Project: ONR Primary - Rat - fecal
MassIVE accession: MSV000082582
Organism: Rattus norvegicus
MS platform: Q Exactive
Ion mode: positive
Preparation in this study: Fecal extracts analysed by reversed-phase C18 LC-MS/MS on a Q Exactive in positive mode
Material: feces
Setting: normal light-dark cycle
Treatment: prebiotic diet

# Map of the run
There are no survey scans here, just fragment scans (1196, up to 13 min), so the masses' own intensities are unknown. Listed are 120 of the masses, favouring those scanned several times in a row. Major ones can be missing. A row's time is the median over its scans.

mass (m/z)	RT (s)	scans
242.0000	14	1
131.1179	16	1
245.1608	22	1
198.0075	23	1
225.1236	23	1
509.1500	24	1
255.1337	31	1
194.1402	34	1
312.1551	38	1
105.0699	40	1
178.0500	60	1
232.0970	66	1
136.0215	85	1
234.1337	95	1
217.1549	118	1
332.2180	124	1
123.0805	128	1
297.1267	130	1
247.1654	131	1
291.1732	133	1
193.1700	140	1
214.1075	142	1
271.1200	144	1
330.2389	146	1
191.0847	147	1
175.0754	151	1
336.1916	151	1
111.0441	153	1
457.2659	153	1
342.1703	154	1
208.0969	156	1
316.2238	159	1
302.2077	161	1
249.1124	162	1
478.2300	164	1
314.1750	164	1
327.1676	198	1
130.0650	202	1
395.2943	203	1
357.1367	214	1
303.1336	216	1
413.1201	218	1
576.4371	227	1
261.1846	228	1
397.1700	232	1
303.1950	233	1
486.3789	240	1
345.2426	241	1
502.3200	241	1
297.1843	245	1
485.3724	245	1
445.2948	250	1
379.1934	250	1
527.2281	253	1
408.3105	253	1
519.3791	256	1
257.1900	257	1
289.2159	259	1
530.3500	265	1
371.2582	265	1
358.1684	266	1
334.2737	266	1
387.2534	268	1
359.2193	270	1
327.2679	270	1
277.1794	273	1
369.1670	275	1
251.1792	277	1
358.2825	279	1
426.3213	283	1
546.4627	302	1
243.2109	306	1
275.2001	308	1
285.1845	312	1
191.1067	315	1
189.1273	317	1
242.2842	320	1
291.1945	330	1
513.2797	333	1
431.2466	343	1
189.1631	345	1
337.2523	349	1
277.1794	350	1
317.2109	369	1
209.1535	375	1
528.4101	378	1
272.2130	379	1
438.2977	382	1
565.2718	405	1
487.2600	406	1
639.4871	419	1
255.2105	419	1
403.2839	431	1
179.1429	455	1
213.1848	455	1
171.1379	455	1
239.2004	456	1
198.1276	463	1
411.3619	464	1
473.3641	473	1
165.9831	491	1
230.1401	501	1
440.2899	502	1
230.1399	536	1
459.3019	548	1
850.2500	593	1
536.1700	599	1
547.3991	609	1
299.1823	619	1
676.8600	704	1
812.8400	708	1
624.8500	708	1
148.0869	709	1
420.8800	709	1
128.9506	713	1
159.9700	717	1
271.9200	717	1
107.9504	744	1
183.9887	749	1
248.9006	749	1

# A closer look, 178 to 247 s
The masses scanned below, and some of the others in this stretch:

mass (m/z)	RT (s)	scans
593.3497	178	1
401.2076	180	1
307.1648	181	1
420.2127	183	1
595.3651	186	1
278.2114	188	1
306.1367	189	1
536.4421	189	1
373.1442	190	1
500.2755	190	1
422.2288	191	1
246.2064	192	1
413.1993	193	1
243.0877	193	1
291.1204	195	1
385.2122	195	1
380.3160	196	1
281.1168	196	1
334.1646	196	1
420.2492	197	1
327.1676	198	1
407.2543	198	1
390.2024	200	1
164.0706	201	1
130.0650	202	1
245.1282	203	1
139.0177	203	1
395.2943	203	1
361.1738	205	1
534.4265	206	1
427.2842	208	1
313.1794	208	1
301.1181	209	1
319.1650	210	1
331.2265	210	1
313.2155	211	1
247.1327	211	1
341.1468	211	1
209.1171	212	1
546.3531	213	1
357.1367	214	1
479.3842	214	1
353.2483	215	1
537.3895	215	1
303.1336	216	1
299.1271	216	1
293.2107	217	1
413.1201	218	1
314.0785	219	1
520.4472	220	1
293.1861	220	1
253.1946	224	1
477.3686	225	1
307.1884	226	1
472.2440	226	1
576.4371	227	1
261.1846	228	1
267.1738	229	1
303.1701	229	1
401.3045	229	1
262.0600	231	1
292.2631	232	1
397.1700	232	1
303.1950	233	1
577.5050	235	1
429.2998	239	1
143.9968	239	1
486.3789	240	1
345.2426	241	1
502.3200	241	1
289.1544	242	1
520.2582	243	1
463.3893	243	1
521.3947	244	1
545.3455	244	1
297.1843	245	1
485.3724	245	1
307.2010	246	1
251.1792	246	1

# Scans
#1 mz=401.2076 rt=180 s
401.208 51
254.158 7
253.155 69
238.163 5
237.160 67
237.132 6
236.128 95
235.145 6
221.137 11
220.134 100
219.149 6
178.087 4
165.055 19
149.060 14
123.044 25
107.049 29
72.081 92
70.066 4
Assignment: C22H29N2O5+; most likely C22H28N2O5 as [M+H]+. No structure assigned. (p = 0.98).
Annotated peaks:
- 72.081 C4H10N+
- 107.049 C7H7O+
- 123.044 C7H7O2+
- 149.060 C9H9O2+
- 165.055 C9H9O3+
- 219.149 C13H19N2O+
- 220.134 C13H18NO2+
- 235.145 C13H19N2O2+
- 236.128 C13H18NO3+
- 237.160 C13H21N2O2+
- 253.155 C13H21N2O3+
- 401.208 precursor
Ranked candidates for C22H28N2O5 [M+H]+:
- O=C(CCc1ccc(O)cc1)NCCCCNC(=O)CCc1ccc(O)c(O)c1 (in silico): 21%
- something else: 79%

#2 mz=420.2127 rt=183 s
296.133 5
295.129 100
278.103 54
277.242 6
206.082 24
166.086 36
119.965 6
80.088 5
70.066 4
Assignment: Formula candidates: C21H30N3O6+, score 0.46. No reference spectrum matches.

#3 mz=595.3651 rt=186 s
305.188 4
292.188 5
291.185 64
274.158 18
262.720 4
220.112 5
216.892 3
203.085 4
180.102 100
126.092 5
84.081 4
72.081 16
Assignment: Small ions: 126.092 C7H12NO+, 72.081 C4H10N+. No formula scored well. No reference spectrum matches.

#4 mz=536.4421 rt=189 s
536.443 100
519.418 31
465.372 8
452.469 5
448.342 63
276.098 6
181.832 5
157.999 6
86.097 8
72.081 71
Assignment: Composition C31H58N3O4+; not identified further. (p = 1.00). Likely class: Steroids and steroid derivatives.
Annotated peaks:
- 72.081 C4H10N+
- 86.097 C5H12N+
- 448.342 C27H46NO4+ (loss of C4H12N2)
- 519.418 C31H55N2O4+ (loss of NH3)
- 536.443 precursor

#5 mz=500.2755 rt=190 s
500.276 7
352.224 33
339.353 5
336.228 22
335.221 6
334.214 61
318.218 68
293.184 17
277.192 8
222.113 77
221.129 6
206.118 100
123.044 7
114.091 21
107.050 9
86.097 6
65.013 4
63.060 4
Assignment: C27H38N3O6+; most likely C27H37N3O6 as [M+H]+. No structure assigned. (p = 0.98).
Annotated peaks:
- 86.097 C5H12N+
- 107.050 C7H7O+
- 114.091 C6H12NO+
- 123.044 C7H7O2+
- 206.118 C12H16NO2+
- 221.129 C12H17N2O2+
- 222.113 C12H16NO3+
- 277.192 C16H25N2O2+
- 318.218 C18H28N3O2+
- 334.214 C18H28N3O3+
- 336.228 C18H30N3O3+
- 352.224 C18H30N3O4+
- 500.276 precursor
Ranked candidates for C27H37N3O6 [M+H]+:
- CC(=O)NCCCCN(CCCNC(=O)CCc1ccc(O)cc1)C(=O)CCc1ccc(O)c(O)c1 (in silico): 8%
- CC(=O)NCCCCN(CCCNC(=O)CCc1ccc(O)c(O)c1)C(=O)CCc1ccc(O)cc1 (in silico): 6%
- something else: 86%

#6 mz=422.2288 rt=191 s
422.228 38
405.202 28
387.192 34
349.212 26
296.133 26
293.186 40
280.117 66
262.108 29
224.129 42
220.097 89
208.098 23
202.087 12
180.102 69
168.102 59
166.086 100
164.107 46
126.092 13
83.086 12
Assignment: C21H32N3O6+; most likely C21H31N3O6 as [M+H]+. No structure assigned. (p = 0.92). Likely class: Carboxylic acids and derivatives.
Annotated peaks:
- 83.086 C6H11+
- 126.092 C7H12NO+
- 164.107 C10H14NO+
- 166.086 C9H12NO2+
- 168.102 C9H14NO2+
- 180.102 C10H14NO2+
- 202.087 C12H12NO2+
- 208.098 C11H14NO3+
- 220.097 C12H14NO3+
- 224.129 C12H18NO3+
- 262.108 C14H16NO4+
- 280.117 C14H18NO5+
- 293.186 C16H25N2O3+
- 349.212 C19H29N2O4+ (loss of C2H3NO2)
- 387.192 C21H27N2O5+ (loss of H2O + NH3)
- 405.202 C21H29N2O6+ (loss of NH3)
- 422.228 precursor

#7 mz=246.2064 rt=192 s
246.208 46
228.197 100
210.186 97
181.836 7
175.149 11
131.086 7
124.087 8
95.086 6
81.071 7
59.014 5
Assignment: C13H28NO3+; most likely C13H27NO3 as [M+H]+. No structure assigned. (p = 0.97).
Annotated peaks:
- 59.014 C2H3O2+
- 81.071 C6H9+
- 95.086 C7H11+
- 131.086 C10H11+
- 175.149 C13H19+
- 210.186 C13H24NO+ (loss of 2 H2O)
- 228.197 C13H26NO2+ (loss of H2O)
- 246.208 precursor

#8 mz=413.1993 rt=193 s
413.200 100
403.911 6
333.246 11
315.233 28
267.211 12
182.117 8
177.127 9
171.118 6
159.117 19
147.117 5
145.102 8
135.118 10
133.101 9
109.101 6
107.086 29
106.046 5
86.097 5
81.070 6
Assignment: Small ions: 159.117 C12H15+, 147.117 C11H15+, 145.102 C11H13+, 135.118 C10H15+, 133.101 C10H13+, 109.101 C8H13+, 107.086 C8H11+, 86.097 C5H12N+, 81.070 C6H9+. Often a marker: 86.097 (leucine or isoleucine immonium); isomers are possible. No formula scored well. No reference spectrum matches.

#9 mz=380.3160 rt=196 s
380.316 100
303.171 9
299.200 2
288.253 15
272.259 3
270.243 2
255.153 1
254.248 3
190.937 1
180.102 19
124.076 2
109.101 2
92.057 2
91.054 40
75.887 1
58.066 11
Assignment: Ion formula probably C23H42NO3+. (p = 0.80).
Annotated peaks:
- 58.066 C3H8N+
- 91.054 C7H7+
- 109.101 C8H13+
- 124.076 C7H10NO+
- 180.102 C10H14NO2+
- 254.248 C16H32NO+
- 270.243 C16H32NO2+
- 272.259 C16H34NO2+
- 288.253 C16H34NO3+ (loss of C7H8)
- 380.316 precursor

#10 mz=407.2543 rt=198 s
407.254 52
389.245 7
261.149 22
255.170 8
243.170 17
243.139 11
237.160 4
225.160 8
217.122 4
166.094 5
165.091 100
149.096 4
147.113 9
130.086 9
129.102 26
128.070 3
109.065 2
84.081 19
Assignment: C22H35N2O5+; most likely C22H34N2O5 as [M+H]+. No structure assigned. (p = 0.98).
Annotated peaks:
- 84.081 C5H10N+
- 129.102 C6H13N2O+
- 130.086 C6H12NO2+
- 147.113 C6H15N2O2+
- 165.091 C10H13O2+
- 225.160 C12H21N2O2+
- 237.160 C13H21N2O2+
- 243.139 C16H19O2+
- 243.170 C12H23N2O3+
- 255.170 C13H23N2O3+
- 261.149 C16H21O3+
- 389.245 C22H33N2O4+ (loss of H2O)
- 407.254 precursor
Ranked candidates for C22H34N2O5 [M+H]+:
- Cc1c(C)c2c(c(C)c1O)CCC(C)(CCC(=O)NC(CCCCN)C(=O)O)O2 (in silico): 17%
- Cc1c(C)c2c(c(C)c1O)CCC(C)(CCC(=O)NCCCCC(N)C(=O)O)O2 (in silico): 5%
- something else: 78%

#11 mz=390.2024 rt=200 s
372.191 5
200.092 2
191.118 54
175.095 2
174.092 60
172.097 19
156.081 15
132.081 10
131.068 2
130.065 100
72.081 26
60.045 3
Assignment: C20H28N3O5+; most likely C20H27N3O5 as [M+H]+. No structure assigned. (p = 0.99).
Annotated peaks:
- 72.081 C4H10N+
- 130.065 C9H8N+
- 132.081 C9H10N+
- 156.081 C11H10N+
- 172.097 C8H14NO3+
- 174.092 C11H12NO+
- 191.118 C11H15N2O+
- 372.191 C20H26N3O4+ (loss of H2O)

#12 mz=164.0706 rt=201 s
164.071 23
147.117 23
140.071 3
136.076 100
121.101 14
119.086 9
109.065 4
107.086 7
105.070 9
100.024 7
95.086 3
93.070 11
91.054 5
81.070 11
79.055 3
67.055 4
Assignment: Composition C9H10NO2+; not identified further. (p = 0.99).
Annotated peaks:
- 67.055 C5H7+ (loss of C4H3NO2)
- 81.070 C6H9+ (loss of C3HNO2)
- 91.054 C7H7+ (loss of C2H3NO2)
- 93.070 C7H9+ (loss of C2HNO2)
- 105.070 C8H9+ (loss of CHNO2)
- 109.065 C7H9O+ (loss of C2HNO)
- 136.076 C8H10NO+ (loss of CO)
- 164.071 precursor

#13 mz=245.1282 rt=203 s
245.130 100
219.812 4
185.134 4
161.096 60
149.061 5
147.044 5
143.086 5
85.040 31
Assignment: Composition C14H17N2O2+; not identified further. (p = 0.99).
Annotated peaks:
- 85.040 C3H5N2O+
- 143.086 C11H11+
- 147.044 C9H7O2+ (loss of C5H10N2)
- 161.096 C11H13O+ (loss of C3H4N2O)
- 245.130 precursor

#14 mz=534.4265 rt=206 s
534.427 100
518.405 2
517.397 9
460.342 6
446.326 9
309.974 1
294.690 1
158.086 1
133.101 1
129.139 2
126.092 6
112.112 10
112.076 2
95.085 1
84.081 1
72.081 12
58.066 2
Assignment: Ion formula probably C31H56N3O4+. (p = 0.75).
Annotated peaks:
- 58.066 C3H8N+
- 72.081 C4H10N+
- 84.081 C5H10N+
- 95.085 C7H11+
- 112.076 C6H10NO+
- 112.112 C7H14N+
- 126.092 C7H12NO+
- 129.139 C7H17N2+
- 133.101 C10H13+
- 446.326 C27H44NO4+ (loss of C4H12N2)
- 460.342 C28H46NO4+ (loss of C3H10N2)
- 534.427 precursor

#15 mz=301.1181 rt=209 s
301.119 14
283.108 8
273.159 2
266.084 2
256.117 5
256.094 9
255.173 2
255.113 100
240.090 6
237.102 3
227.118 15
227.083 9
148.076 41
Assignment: C16H17N2O4+; most likely C16H16N2O4 as [M+H]+. No structure assigned. (p = 0.88).
Annotated peaks:
- 148.076 C9H10NO+
- 227.083 C13H11N2O2+ (loss of C3H6O2)
- 227.118 C14H15N2O+ (loss of C2H2O3)
- 255.113 C15H15N2O2+ (loss of CH2O2)
- 283.108 C16H15N2O3+ (loss of H2O)
- 301.119 precursor

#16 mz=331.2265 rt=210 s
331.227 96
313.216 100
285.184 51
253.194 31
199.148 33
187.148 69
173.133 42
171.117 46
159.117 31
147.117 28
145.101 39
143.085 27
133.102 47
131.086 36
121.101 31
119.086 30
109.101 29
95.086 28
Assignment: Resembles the [M+H]+ spectrum of 9-acetyl-17-hydroxy-10,14-dimethyl-20-oxahexacyclo[11.9.0.0<2,10>.0<4,9>.0<14, 19>.0<19,21>]docosane (CC(=O)C12CCCCC1CC1C3CC4OC45CC(O)CCC5(C)C3CCC12C, m/z 387.2894); the precursor differs by -C4H8. Formula C21H30O3, [M+H]+. The scaffold is a hypothesis.
Annotated peaks:
- 95.086 C7H11+
- 109.101 C8H13+
- 119.086 C9H11+
- 121.101 C9H13+
- 131.086 C10H11+
- 133.102 C10H13+
- 143.085 C11H11+
- 145.101 C11H13+
- 147.117 C11H15+
- 159.117 C12H15+
- 171.117 C13H15+
- 173.133 C13H17+
- 187.148 C14H19+
- 199.148 C15H19+
- 253.194 C19H25+ (loss of C2H6O3)
- 313.216 C21H29O2+ (loss of H2O)
- 331.227 precursor

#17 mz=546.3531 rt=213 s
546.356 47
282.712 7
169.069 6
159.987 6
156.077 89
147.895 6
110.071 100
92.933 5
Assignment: Ion formula probably C30H48N3O6+. (p = 0.72). Likely class: Steroids and steroid derivatives.
Annotated peaks:
- 110.071 C5H8N3+
- 156.077 C6H10N3O2+
- 546.356 precursor

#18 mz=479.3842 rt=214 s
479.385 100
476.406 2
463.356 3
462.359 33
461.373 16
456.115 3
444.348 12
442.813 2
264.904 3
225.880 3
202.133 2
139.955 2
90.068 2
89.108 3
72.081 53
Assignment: C28H51N2O4+; most likely C28H50N2O4 as [M+H]+. No structure assigned. (p = 0.95).
Annotated peaks:
- 72.081 C4H10N+
- 89.108 C4H13N2+
- 444.348 C28H46NO3+ (loss of H2O + NH3)
- 461.373 C28H49N2O3+ (loss of H2O)
- 462.359 C28H48NO4+ (loss of NH3)
- 479.385 precursor
Ranked candidates for C28H50N2O4 [M+H]+:
- CC(CCC(=O)NCCCCN)C1CCC2C3C(O)C(O)C4CC(O)CCC4(C)C3CCC12C (in silico): 14%
- Putrescine-CA, CC(CCC(=O)NCCCCN)C1CCC2C3C(O)CC4CC(O)CCC4(C)C3CC(O)C12C: 5%
- CC(CCC(=O)NCCCCN)C1C(O)CC2C3C(O)CC4CC(O)CCC4(C)C3CCC21C (in silico): 3%
- something else: 78%

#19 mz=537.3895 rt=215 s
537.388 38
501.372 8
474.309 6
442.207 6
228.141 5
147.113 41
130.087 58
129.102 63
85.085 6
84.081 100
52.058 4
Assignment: C30H53N2O6+; most likely C30H52N2O6 as [M+H]+. No structure assigned. (p = 0.94). Likely class: Steroids and steroid derivatives.
Annotated peaks:
- 84.081 C5H10N+
- 129.102 C6H13N2O+
- 130.087 C6H12NO2+
- 147.113 C6H15N2O2+
- 537.388 precursor
Ranked candidates for C30H52N2O6 [M+H]+:
- Lys-bMCA, CC(CCC(=O)NC(CCCCN)C(=O)O)C1CCC2C3C(O)C(O)C4CC(O)CCC4(C)C3CCC12C (in silico): 7%
- Lys-CA, CC(CCC(=O)NC(CCCCN)C(=O)O)C1CCC2C3C(O)CC4CC(O)CCC4(C)C3CC(O)C12C: 5%
- something else: 88%

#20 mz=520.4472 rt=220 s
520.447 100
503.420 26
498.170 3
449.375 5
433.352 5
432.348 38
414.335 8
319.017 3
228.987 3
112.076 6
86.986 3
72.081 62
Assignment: C31H58N3O3+; most likely C31H57N3O3 as [M+H]+. No structure assigned. (p = 0.98). Likely class: Steroids and steroid derivatives.
Annotated peaks:
- 72.081 C4H10N+
- 112.076 C6H10NO+
- 432.348 C27H46NO3+ (loss of C4H12N2)
- 449.375 C27H49N2O3+ (loss of C4H9N)
- 503.420 C31H55N2O3+ (loss of NH3)
- 520.447 precursor
Ranked candidates for C31H57N3O3 [M+H]+:
- CC(CCC(=O)NCCCNCCCCN)C1CCC2C3CC(O)C4CC(O)CCC4(C)C3CCC12C (in silico): 13%
- CC(CCC(=O)NCCCCNCCCN)C1CCC2C3CCC4CC(O)CCC4(C)C3CC(O)C12C (in silico): 6%
- CC(CCC(=O)NCCCNCCCCN)C1CCC2C3C(O)CC4CC(O)CCC4(C)C3CCC12C (in silico): 3%
- something else: 78%

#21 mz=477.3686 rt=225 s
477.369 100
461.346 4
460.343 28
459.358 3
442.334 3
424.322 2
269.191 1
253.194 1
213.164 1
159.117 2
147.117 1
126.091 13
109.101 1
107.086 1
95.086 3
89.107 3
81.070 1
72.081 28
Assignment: C28H49N2O4+; most likely C28H48N2O4 as [M+H]+. No structure assigned. (p = 0.75).
Annotated peaks:
- 72.081 C4H10N+
- 81.070 C6H9+
- 89.107 C4H13N2+
- 95.086 C7H11+
- 107.086 C8H11+
- 109.101 C8H13+
- 126.091 C7H12NO+
- 159.117 C12H15+
- 213.164 C16H21+
- 424.322 C28H42NO2+ (loss of 2 H2O + NH3)
- 459.358 C28H47N2O3+ (loss of H2O)
- 460.343 C28H46NO4+ (loss of NH3)
- 477.369 precursor
Ranked candidates for C28H48N2O4 [M+H]+:
- CC(CCC(=O)NCCCCN)C1CCC2C3C(=O)C(O)C4CC(O)CCC4(C)C3CCC12C (in silico): 11%
- CC(CCC(=O)NCCCCN)C1CCC2C3C(O)CC4CC(=O)CCC4(C)C3CC(O)C12C (in silico): 5%
- something else: 84%

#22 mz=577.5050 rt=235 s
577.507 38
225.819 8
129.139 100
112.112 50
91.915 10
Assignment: Ion formula probably C34H65N4O3+. (p = 0.81).
Annotated peaks:
- 112.112 C7H14N+
- 129.139 C7H17N2+
- 577.507 precursor

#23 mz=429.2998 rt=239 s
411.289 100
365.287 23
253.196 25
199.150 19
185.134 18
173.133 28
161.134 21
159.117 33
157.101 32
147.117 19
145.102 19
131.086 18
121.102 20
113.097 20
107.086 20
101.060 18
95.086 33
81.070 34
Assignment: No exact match. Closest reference: 9-acetyl-17-hydroxy-10,14-dimethyl-20-oxahexacyclo[11.9.0.0<2,10>.0<4,9>.0<14, 19>.0<19,21>]docosane, CC(=O)C12CCCCC1CC1C3CC4OC45CC(O)CCC5(C)C3CCC12C ([M+H]+ 387.2894), shifted by +42.0106 (+C2H2O). So [M+H]+ of C27H40O4. The formula is firmer than the structure.
Annotated peaks:
- 81.070 C6H9+
- 95.086 C7H11+
- 107.086 C8H11+
- 121.102 C9H13+
- 131.086 C10H11+
- 145.102 C11H13+
- 147.117 C11H15+
- 157.101 C12H13+
- 159.117 C12H15+
- 173.133 C13H17+
- 411.289 C27H39O3+ (loss of H2O)

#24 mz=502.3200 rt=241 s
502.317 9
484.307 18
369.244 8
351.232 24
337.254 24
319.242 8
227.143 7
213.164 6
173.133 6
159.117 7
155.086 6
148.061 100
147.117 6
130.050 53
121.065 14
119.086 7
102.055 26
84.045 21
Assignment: Formula candidates: C26H48NO6S+, score 0.86. If right, neutral C26H47NO6S, [M+H]+. Assuming C26H48NO6S+: assigned product ions: 369.244 C24H33O3+, 351.232 C24H31O2+, 337.254 C24H33O+, 319.242 C24H31+, 227.143 C16H19O+, 213.164 C16H21+, 173.133 C13H17+, 159.117 C12H15+, 155.086 C12H11+, 148.061 C5H10NO4+, 147.117 C11H15+, 130.050 C5H8NO3+, 121.065 C8H9O+, 119.086 C9H11+, 102.055 C4H8NO2+, 84.045 C4H6NO+. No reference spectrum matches.

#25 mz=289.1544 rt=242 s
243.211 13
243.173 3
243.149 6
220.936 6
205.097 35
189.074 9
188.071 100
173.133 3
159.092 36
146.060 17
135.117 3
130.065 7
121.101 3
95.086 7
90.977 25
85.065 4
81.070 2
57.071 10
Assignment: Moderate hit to Trp-C5:0, CCCCC(=O)NC(Cc1c[nH]c2ccccc12)C(=O)O; C16H20N2O3 as [M+H]+. The formula is firmer than the structure.
Annotated peaks:
- 57.071 C4H9+
- 85.065 C5H9O+
- 130.065 C9H8N+
- 146.060 C9H8NO+
- 159.092 C10H11N2+
- 188.071 C11H10NO2+
- 205.097 C11H13N2O2+ (loss of C5H8O)
- 243.149 C15H19N2O+ (loss of CH2O2)

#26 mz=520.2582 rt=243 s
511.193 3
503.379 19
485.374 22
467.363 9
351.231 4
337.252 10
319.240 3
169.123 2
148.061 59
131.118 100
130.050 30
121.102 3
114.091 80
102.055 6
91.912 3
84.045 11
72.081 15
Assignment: Small ions: 131.118 C6H15N2O+, 130.050 C5H8NO3+, 114.091 C6H12NO+, 102.055 C4H8NO2+, 84.045 C4H6NO+, 72.081 C4H10N+. No formula scored well. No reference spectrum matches.

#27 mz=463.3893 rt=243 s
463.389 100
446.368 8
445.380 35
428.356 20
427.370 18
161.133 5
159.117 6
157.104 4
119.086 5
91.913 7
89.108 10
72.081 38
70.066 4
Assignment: C28H51N2O3+; most likely C28H50N2O3 as [M+H]+. No structure assigned. (p = 0.94).
Annotated peaks:
- 70.066 C4H8N+
- 72.081 C4H10N+
- 89.108 C4H13N2+
- 119.086 C9H11+
- 159.117 C12H15+
- 161.133 C12H17+
- 427.370 C28H47N2O+ (loss of 2 H2O)
- 445.380 C28H49N2O2+ (loss of H2O)
- 463.389 precursor

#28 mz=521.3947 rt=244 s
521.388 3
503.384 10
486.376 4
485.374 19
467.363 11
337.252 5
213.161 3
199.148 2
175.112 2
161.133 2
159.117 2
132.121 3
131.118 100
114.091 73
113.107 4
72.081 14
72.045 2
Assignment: C30H53N2O5+; most likely C30H52N2O5 as [M+H]+. No structure assigned. (p = 0.93).
Annotated peaks:
- 72.081 C4H10N+
- 114.091 C6H12NO+
- 131.118 C6H15N2O+
- 467.363 C30H47N2O2+ (loss of 3 H2O)
- 485.374 C30H49N2O3+ (loss of 2 H2O)
- 503.384 C30H51N2O4+ (loss of H2O)

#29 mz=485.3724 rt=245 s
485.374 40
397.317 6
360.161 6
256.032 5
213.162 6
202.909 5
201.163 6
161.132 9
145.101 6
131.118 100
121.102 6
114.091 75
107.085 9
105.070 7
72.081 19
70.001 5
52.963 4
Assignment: Comes out with scan 27, and the two masses fit one molecule, C28H50N2O3, as [M+H]+ there and [M+Na]+ here. That would make the ion C28H50N2NaO3+.
Annotated peaks:
- 72.081 C4H10N+
- 105.070 C8H9+
- 107.085 C8H11+
- 114.091 C6H12NO+
- 121.102 C9H13+
- 131.118 C6H15N2O+
- 145.101 C11H13+
- 485.374 precursor

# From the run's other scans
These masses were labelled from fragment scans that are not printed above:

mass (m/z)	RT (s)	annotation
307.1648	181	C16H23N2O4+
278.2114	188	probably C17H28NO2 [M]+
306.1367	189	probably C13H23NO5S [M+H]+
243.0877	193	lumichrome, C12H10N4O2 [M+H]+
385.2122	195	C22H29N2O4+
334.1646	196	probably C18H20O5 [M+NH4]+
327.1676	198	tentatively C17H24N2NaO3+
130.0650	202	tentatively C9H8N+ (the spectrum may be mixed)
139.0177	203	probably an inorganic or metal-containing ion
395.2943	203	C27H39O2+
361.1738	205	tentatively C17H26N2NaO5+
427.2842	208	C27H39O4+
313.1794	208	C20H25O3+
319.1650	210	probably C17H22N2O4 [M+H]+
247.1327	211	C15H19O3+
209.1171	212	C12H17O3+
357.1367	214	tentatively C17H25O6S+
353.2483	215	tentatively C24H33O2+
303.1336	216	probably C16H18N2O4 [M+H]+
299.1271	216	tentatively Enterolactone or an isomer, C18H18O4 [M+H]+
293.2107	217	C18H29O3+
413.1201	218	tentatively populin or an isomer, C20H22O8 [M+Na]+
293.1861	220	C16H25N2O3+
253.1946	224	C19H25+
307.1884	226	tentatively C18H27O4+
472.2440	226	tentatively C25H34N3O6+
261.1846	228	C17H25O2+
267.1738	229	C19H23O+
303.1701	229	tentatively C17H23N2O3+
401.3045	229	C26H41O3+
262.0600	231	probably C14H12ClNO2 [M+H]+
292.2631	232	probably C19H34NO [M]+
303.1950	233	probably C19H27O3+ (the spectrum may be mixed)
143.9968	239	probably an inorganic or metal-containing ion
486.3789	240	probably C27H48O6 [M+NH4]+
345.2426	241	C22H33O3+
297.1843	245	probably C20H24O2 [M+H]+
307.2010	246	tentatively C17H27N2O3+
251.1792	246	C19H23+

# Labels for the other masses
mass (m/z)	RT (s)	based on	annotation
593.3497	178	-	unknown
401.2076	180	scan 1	probably C22H28N2O5 [M+H]+
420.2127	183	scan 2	unknown
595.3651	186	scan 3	unknown
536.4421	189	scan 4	C31H58N3O4+
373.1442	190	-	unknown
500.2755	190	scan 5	probably C27H37N3O6 [M+H]+
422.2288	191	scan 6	probably C21H31N3O6 [M+H]+
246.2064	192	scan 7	probably C13H27NO3 [M+H]+
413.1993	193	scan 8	unknown
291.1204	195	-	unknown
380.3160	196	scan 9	tentatively C23H42NO3+
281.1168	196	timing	probably [M+H-2H2O]+ of the molecule that gives 334.1646 (C18H20O5)
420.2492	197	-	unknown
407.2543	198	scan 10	probably C22H34N2O5 [M+H]+
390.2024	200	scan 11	probably C20H27N3O5 [M+H]+
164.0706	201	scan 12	C9H10NO2+
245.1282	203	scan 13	C14H17N2O2+
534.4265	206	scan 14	tentatively C31H56N3O4+
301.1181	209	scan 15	probably C16H16N2O4 [M+H]+
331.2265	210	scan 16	probably C21H30O3 [M+H]+
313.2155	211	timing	probably [M+H-H2O]+ of the molecule that gives 331.2265 (C21H30O3)
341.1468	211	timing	probably [M+Na]+ of the molecule that gives 319.1650 (C17H22N2O4)
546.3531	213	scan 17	tentatively C30H48N3O6+
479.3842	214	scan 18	probably C28H50N2O4 [M+H]+
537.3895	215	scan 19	probably C30H52N2O6 [M+H]+
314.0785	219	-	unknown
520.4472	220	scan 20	probably C31H57N3O3 [M+H]+
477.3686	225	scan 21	probably C28H48N2O4 [M+H]+
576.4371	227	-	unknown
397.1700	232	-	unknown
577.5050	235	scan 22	tentatively C34H65N4O3+
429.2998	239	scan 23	probably C27H40O4 [M+H]+
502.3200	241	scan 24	unknown
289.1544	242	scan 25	tentatively Trp-C5:0 or an isomer, C16H20N2O3 [M+H]+
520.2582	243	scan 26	unknown
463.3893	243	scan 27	probably C28H50N2O3 [M+H]+
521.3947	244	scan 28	probably C30H52N2O5 [M+H]+
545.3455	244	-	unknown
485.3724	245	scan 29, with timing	probably [M+Na]+ of the molecule that gives 463.3893 (C28H50N2O3)

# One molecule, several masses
- At 196 s, 2 masses probably come from one molecule, C18H20O5: 334.1646 [M+NH4]+ and 281.1168 [M+H-2H2O]+.
- At 210 s, 2 masses probably come from one molecule, C17H22N2O4: 319.1650 [M+H]+ and 341.1468 [M+Na]+.
- At 210 s, 2 masses probably come from one molecule, C21H30O3: 331.2265 [M+H]+ and 313.2155 [M+H-H2O]+.
- At 243 s, 2 masses probably come from one molecule, C28H50N2O3: 463.3893 [M+H]+ and 485.3724 [M+Na]+.